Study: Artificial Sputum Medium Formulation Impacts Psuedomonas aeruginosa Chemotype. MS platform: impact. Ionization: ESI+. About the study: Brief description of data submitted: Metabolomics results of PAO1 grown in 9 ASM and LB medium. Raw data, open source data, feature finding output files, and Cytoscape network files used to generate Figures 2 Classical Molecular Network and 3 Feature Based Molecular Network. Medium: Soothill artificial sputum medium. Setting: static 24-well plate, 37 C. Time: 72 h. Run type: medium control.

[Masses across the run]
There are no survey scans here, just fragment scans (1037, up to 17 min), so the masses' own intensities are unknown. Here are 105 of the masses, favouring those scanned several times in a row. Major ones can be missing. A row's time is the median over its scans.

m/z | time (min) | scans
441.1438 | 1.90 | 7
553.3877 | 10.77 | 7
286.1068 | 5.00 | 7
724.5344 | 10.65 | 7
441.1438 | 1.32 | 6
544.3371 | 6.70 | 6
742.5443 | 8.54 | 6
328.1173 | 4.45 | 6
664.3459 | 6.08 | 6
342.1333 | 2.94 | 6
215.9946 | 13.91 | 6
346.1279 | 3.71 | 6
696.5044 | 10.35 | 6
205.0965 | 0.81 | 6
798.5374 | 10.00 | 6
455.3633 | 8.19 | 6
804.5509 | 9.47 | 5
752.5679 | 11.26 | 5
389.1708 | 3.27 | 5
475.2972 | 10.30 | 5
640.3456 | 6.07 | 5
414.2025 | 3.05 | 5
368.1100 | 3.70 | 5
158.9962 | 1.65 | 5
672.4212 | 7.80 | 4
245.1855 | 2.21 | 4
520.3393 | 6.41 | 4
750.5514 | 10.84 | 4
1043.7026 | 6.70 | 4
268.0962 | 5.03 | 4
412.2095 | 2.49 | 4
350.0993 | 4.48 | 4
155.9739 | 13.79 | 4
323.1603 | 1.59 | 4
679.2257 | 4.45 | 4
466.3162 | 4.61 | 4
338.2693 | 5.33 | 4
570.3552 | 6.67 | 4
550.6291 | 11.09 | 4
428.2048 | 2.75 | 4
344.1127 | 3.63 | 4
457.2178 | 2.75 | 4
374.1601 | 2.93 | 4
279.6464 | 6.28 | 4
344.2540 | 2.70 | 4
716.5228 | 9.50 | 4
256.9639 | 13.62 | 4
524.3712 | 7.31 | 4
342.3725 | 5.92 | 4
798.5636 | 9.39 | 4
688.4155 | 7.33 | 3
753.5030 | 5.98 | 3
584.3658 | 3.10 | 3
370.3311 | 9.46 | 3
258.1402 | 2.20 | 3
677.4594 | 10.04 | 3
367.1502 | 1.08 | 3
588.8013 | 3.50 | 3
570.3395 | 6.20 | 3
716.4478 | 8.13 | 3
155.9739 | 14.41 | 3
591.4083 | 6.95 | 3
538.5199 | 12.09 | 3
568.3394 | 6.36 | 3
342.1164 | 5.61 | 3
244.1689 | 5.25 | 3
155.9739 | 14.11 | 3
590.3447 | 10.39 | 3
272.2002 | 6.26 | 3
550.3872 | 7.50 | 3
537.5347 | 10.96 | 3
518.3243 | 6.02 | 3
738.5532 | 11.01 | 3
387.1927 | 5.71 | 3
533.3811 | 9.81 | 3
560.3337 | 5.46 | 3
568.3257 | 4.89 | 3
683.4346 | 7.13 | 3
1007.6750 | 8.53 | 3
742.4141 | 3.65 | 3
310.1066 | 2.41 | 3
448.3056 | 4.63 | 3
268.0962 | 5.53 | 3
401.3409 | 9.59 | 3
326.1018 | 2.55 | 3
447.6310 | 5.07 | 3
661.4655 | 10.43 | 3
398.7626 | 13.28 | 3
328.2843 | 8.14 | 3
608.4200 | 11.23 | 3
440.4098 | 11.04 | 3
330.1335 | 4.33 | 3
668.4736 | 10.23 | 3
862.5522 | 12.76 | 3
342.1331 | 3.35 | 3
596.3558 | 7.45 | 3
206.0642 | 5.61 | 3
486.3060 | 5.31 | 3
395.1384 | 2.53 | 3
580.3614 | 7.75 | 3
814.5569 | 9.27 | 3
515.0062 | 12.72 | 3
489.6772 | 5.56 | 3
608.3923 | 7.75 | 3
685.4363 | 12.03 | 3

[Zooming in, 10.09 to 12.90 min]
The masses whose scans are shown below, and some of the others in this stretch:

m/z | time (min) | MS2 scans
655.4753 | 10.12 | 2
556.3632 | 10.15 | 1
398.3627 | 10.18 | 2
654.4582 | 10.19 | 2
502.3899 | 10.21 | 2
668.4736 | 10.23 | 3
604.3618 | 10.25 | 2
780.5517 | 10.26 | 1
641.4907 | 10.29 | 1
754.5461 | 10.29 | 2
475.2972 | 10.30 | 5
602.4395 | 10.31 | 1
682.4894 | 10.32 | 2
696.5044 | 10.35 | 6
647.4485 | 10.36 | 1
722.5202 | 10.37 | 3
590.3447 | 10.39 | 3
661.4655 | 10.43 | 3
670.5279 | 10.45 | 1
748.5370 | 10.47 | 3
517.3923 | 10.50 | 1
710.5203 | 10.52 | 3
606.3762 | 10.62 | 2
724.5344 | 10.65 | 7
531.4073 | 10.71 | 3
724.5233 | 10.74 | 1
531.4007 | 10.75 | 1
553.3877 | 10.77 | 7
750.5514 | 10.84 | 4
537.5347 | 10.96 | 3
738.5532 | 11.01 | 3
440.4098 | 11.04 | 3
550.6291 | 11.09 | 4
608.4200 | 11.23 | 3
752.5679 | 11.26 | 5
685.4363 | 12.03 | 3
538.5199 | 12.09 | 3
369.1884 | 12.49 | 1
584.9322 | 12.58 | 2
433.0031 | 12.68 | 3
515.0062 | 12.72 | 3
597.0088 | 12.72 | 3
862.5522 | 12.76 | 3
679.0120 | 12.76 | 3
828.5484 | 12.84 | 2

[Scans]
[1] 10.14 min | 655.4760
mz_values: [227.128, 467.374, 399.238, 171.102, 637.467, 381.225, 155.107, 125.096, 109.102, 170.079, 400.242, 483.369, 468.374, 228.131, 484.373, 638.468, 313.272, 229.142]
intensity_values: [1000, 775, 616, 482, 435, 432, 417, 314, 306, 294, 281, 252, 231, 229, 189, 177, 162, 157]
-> Best ion formula, uncertain: C37H67O9+.
Peak formulas, by exact mass:
109.102 C8H13+
125.096 C8H13O+
155.107 C9H15O2+
171.102 C9H15O3+
227.128 C12H19O4+
229.142 C12H21O4+
313.272 C19H37O3+
381.225 C21H33O6+
399.238 C21H35O7+
467.374 C28H51O5+ (loss of C9H16O4)
483.369 C28H51O6+ (loss of C9H16O3)
637.467 C37H65O8+ (loss of H2O)

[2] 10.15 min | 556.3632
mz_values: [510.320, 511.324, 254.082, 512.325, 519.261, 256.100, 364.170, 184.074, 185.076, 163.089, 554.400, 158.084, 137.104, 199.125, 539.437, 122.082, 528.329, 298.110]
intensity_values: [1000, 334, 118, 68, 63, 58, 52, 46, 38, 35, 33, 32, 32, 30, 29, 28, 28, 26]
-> Best ion formula, uncertain: C33H50NO6+. Another ion of the same compound would help confirm this. Confidence 0.74.
Peak formulas, by exact mass:
254.082 C15H12NO3+
510.320 C31H44NO5+ (loss of C2H6O)

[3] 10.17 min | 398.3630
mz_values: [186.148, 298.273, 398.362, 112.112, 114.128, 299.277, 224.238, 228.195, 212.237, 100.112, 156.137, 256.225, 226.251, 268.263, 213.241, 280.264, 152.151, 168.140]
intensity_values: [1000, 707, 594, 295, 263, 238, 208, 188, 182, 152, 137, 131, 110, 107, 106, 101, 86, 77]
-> The ion is C24H48NO3+. Confidence 0.93.
Peak formulas, by exact mass:
100.112 C6H14N+
112.112 C7H14N+
114.128 C7H16N+
156.137 C9H18NO+
212.237 C14H30N+ (loss of C10H18O3)
224.238 C15H30N+ (loss of C9H18O3)
228.195 C13H26NO2+ (loss of C11H22O)
268.263 C17H34NO+ (loss of C7H14O2)
280.264 C18H34NO+ (loss of C6H14O2)
298.273 C18H36NO2+ (loss of C6H12O)
398.362 C24H48NO3+ precursor

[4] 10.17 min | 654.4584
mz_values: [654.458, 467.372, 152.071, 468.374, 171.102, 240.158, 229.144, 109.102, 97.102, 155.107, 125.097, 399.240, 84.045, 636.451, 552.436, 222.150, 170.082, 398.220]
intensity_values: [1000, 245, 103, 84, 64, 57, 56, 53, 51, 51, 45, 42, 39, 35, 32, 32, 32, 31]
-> Precursor loses H2O to 636.451. Small ions: 171.102 C9H15O3+, 170.082 C8H12NO3+, 155.107 C9H15O2+, 152.071 C8H10NO2+, 125.097 C8H13O+, 109.102 C8H13+, 84.045 C4H6NO+. Commonly read as 84.045 (glutamate or glutamine fragment), though other structures fit.

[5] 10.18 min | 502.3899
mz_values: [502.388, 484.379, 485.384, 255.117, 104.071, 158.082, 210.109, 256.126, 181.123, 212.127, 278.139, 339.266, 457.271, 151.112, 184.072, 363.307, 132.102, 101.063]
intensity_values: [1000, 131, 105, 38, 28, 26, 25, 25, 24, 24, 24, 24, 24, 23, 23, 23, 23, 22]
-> Best ion formula, uncertain: C31H52NO4+. Confidence 0.78.
Peak formulas, by exact mass:
104.071 C4H10NO2+
132.102 C6H14NO2+
151.112 C10H15O+
158.082 C7H12NO3+
212.127 C11H18NO3+
278.139 C15H20NO4+
484.379 C31H50NO3+ (loss of H2O)
485.384 C31H51NO3+•

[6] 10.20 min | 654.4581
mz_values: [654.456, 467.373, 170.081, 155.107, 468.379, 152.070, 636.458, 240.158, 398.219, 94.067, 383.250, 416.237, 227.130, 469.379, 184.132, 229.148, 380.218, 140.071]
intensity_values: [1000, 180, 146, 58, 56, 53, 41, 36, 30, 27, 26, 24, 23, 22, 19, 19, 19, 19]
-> Small ions: 170.081 C8H12NO3+, 140.071 C7H10NO2+.

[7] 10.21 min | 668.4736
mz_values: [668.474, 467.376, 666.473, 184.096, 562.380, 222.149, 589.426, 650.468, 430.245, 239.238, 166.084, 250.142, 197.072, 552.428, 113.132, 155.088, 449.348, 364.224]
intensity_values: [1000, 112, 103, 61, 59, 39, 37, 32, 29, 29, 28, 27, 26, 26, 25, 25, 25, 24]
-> Small ions: 113.132 C8H17+.

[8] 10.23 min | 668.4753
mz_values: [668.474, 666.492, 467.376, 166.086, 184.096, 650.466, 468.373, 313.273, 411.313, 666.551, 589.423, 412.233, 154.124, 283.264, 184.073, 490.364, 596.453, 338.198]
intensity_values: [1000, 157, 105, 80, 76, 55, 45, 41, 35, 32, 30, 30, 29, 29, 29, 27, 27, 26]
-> Precursor loses H2O to 650.466.

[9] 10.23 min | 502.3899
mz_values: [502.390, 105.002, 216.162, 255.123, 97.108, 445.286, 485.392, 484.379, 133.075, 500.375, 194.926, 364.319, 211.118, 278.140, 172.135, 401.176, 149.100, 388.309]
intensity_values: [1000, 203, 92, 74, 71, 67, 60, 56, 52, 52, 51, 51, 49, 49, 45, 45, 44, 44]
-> Best ion formula, uncertain: C31H52NO4+. A better scan would help confirm this.

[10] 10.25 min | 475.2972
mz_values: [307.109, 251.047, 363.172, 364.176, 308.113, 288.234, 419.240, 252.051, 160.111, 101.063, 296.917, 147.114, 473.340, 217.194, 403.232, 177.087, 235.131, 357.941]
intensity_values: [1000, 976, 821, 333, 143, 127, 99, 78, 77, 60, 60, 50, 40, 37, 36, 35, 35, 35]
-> Best ion formula, uncertain: C28H44O4P+. A better scan would help confirm this. Confidence 0.73.
Possible structures for C28H43O4P [M+H]+ (probability):
CC(C)(C)CC(C)(C)c1ccc(OP(=O)(O)Oc2ccc(C(C)(C)CC(C)(C)C)cc2)cc1 (0.25)
bis(2,4-ditert-butylphenyl) hydrogen phosphate, CC(C)(C)c1ccc(OP(=O)(O)Oc2ccc(C(C)(C)C)cc2C(C)(C)C)c(C(C)(C)C)c1 (0.04)
bis(4-octylphenyl) hydrogen phosphate, CCCCCCCCc1ccc(OP(=O)(O)Oc2ccc(CCCCCCCC)cc2)cc1 (0.03)
CC(C)C(c1ccc(OP(=O)(O)Oc2ccc(C(C(C)C)C(C)(C)C)cc2)cc1)C(C)(C)C (0.03)
not listed (0.65)
Peak formulas, by exact mass:
251.047 C12H12O4P+
307.109 C16H20O4P+ (loss of C12H24)
363.172 C20H28O4P+ (loss of C8H16)

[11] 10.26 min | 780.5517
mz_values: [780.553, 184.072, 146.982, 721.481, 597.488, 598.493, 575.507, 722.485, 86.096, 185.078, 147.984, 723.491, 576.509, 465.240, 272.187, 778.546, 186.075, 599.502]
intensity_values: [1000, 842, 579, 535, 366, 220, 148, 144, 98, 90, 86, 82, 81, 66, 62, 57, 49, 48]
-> The ion is C42H80NNaO8P+. Confidence 0.98.
Peak formulas, by exact mass:
86.096 C5H12N+
146.982 C2H5NaO4P+
465.240 C23H39NaO6P+
721.481 C39H71NaO8P+ (loss of C3H9N)
723.491 C39H73NaO8P+ (loss of C3H7N)
780.553 C42H80NNaO8P+ precursor

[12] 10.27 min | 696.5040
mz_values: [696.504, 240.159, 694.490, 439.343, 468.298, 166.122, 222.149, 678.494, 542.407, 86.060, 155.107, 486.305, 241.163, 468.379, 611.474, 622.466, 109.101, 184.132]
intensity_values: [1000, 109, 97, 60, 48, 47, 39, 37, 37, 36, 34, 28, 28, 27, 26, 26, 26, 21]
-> Best ion formula, uncertain: C39H70NO9+. Confidence 0.54.
Peak formulas, by exact mass:
86.060 C4H8NO+
109.101 C8H13+
155.107 C9H15O2+
166.122 C10H16NO+
222.149 C13H20NO2+
240.159 C13H22NO3+
439.343 C26H47O5+
468.298 C25H42NO7+
486.305 C25H44NO8+
542.407 C30H56NO7+ (loss of C9H14O2)
611.474 C35H65NO7+•
622.466 C36H64NO7+ (loss of C3H6O2)
678.494 C39H68NO8+ (loss of H2O)
696.504 C39H70NO9+ precursor

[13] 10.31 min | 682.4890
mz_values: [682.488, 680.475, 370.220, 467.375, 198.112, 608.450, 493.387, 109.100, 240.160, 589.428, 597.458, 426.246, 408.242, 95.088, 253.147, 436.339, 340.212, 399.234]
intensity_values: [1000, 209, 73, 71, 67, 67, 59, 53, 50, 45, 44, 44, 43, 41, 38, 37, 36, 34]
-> Best ion formula, uncertain: C38H68NO9+. Confidence 0.52.
Peak formulas, by exact mass:
109.100 C8H13+
198.112 C10H16NO3+
240.160 C13H22NO3+
253.147 C17H19NO+•
340.212 C18H30NO5+
467.375 C28H51O5+
493.387 C30H53O5+ (loss of C8H15NO4)
589.428 C32H61O9+ (loss of C6H7N)
597.458 C34H63NO7+•
608.450 C35H62NO7+ (loss of C3H6O2)
682.488 C38H68NO9+ precursor

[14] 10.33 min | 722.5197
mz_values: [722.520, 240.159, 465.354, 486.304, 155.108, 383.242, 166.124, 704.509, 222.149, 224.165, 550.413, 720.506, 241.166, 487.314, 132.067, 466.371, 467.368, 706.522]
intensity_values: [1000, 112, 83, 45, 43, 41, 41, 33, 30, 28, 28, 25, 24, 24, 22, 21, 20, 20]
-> Precursor loses H2O to 704.509.

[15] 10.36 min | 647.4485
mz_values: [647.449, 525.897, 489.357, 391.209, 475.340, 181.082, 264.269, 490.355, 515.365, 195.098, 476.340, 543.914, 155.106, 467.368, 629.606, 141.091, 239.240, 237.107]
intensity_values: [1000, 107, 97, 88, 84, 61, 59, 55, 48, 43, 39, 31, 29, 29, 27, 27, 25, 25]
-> Not annotated.

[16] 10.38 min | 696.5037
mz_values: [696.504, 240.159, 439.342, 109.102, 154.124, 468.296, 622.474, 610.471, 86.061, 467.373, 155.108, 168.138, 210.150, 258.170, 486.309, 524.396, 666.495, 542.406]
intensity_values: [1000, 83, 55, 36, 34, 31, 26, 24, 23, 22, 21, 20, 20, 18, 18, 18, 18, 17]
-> Best ion formula, uncertain: C39H70NO9+. Confidence 0.80.
Peak formulas, by exact mass:
168.138 C10H18NO+
240.159 C13H22NO3+
258.170 C13H24NO4+
439.342 C26H47O5+
467.373 C28H51O5+
468.296 C25H42NO7+
524.396 C30H54NO6+ (loss of C9H16O3)
542.406 C30H56NO7+ (loss of C9H14O2)
610.471 C35H64NO7+ (loss of C4H6O2)
666.495 C38H68NO8+ (loss of CH2O)
696.504 C39H70NO9+ precursor

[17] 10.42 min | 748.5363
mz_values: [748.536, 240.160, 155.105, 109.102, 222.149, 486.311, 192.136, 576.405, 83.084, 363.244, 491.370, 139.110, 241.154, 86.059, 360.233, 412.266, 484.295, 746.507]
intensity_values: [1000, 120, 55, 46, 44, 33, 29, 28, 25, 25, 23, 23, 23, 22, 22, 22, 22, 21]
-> Small ions: 109.102 C8H13+.

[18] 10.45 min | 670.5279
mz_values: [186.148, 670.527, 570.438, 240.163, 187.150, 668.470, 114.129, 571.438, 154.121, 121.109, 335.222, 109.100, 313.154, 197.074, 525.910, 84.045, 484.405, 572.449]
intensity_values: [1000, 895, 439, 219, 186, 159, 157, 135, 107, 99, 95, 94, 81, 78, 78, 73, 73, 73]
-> Not annotated.

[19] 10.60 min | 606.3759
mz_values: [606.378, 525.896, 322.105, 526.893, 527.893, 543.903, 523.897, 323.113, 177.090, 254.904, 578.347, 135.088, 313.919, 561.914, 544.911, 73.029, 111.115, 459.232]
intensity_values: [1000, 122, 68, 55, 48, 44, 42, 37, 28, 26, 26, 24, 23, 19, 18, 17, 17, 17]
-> Precursor loses C2H4 to 578.347. Small ions: 73.029 C3H5O2+.

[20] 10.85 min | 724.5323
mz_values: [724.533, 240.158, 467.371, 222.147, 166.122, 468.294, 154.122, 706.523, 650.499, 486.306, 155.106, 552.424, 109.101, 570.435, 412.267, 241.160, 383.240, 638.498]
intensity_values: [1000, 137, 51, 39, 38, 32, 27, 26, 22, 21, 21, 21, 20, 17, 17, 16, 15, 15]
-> Precursor loses H2O to 706.523. Small ions: 109.101 C8H13+.

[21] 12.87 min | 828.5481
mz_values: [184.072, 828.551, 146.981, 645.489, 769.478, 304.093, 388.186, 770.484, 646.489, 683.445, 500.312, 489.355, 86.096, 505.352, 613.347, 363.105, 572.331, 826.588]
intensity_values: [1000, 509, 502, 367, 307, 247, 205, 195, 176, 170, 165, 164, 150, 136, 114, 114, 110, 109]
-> Best ion formula, uncertain: C46H80NNaO8P+. Confidence 0.65. Class: Glycerophospholipids.
Peak formulas, by exact mass:
86.096 C5H12N+
146.981 C2H5NaO4P+
304.093 C10H20NNaO6P+
613.347 C33H53NNaO6P+•
683.445 C39H65NaO6P+ (loss of C7H15NO2)
769.478 C43H71NaO8P+ (loss of C3H9N)
770.484 C43H72NaO8P+•
828.551 C46H80NNaO8P+ precursor

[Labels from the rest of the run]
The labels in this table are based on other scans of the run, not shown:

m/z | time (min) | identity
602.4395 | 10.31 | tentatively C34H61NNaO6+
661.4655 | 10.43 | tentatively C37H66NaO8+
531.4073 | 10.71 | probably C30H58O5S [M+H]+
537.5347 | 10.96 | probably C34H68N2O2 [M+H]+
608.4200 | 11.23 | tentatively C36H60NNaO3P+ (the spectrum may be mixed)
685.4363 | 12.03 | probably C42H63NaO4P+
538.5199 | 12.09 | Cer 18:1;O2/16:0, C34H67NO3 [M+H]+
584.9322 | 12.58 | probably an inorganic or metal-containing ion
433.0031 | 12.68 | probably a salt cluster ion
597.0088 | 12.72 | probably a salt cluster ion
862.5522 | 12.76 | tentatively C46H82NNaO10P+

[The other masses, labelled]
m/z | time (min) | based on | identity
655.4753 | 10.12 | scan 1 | tentatively C37H67O9+
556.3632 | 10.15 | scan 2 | tentatively C33H50NO6+
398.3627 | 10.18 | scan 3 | C24H48NO3+
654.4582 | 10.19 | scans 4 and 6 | unknown
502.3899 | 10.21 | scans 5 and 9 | tentatively C31H52NO4+
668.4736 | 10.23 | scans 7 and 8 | unknown
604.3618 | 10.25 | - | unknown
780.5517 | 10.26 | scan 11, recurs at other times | C42H80NNaO8P+ (perhaps background, or a peak's tail)
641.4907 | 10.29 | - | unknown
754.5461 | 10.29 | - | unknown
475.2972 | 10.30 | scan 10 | tentatively C28H44O4P+
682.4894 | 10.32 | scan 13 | tentatively C38H68NO9+
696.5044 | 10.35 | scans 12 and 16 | tentatively C39H70NO9+
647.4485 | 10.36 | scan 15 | unknown
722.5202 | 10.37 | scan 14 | unknown
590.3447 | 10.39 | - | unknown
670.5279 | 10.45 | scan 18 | unknown
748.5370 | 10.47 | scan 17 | unknown
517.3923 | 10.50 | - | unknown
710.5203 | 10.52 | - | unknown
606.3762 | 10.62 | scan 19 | unknown
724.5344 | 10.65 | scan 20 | unknown
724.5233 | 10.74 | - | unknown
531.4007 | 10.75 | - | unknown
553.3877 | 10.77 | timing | probably [M+Na]+ of the molecule that gives 531.4073 (C30H58O5S)
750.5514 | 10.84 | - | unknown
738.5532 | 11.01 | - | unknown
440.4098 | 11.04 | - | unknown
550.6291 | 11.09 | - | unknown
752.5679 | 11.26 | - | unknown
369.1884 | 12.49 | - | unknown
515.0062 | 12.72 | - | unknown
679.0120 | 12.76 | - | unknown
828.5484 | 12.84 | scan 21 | tentatively C46H80NNaO8P+

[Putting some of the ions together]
- At 10.71 min, 2 masses probably come from one molecule, C30H58O5S: 531.4073 [M+H]+ and 553.3877 [M+Na]+.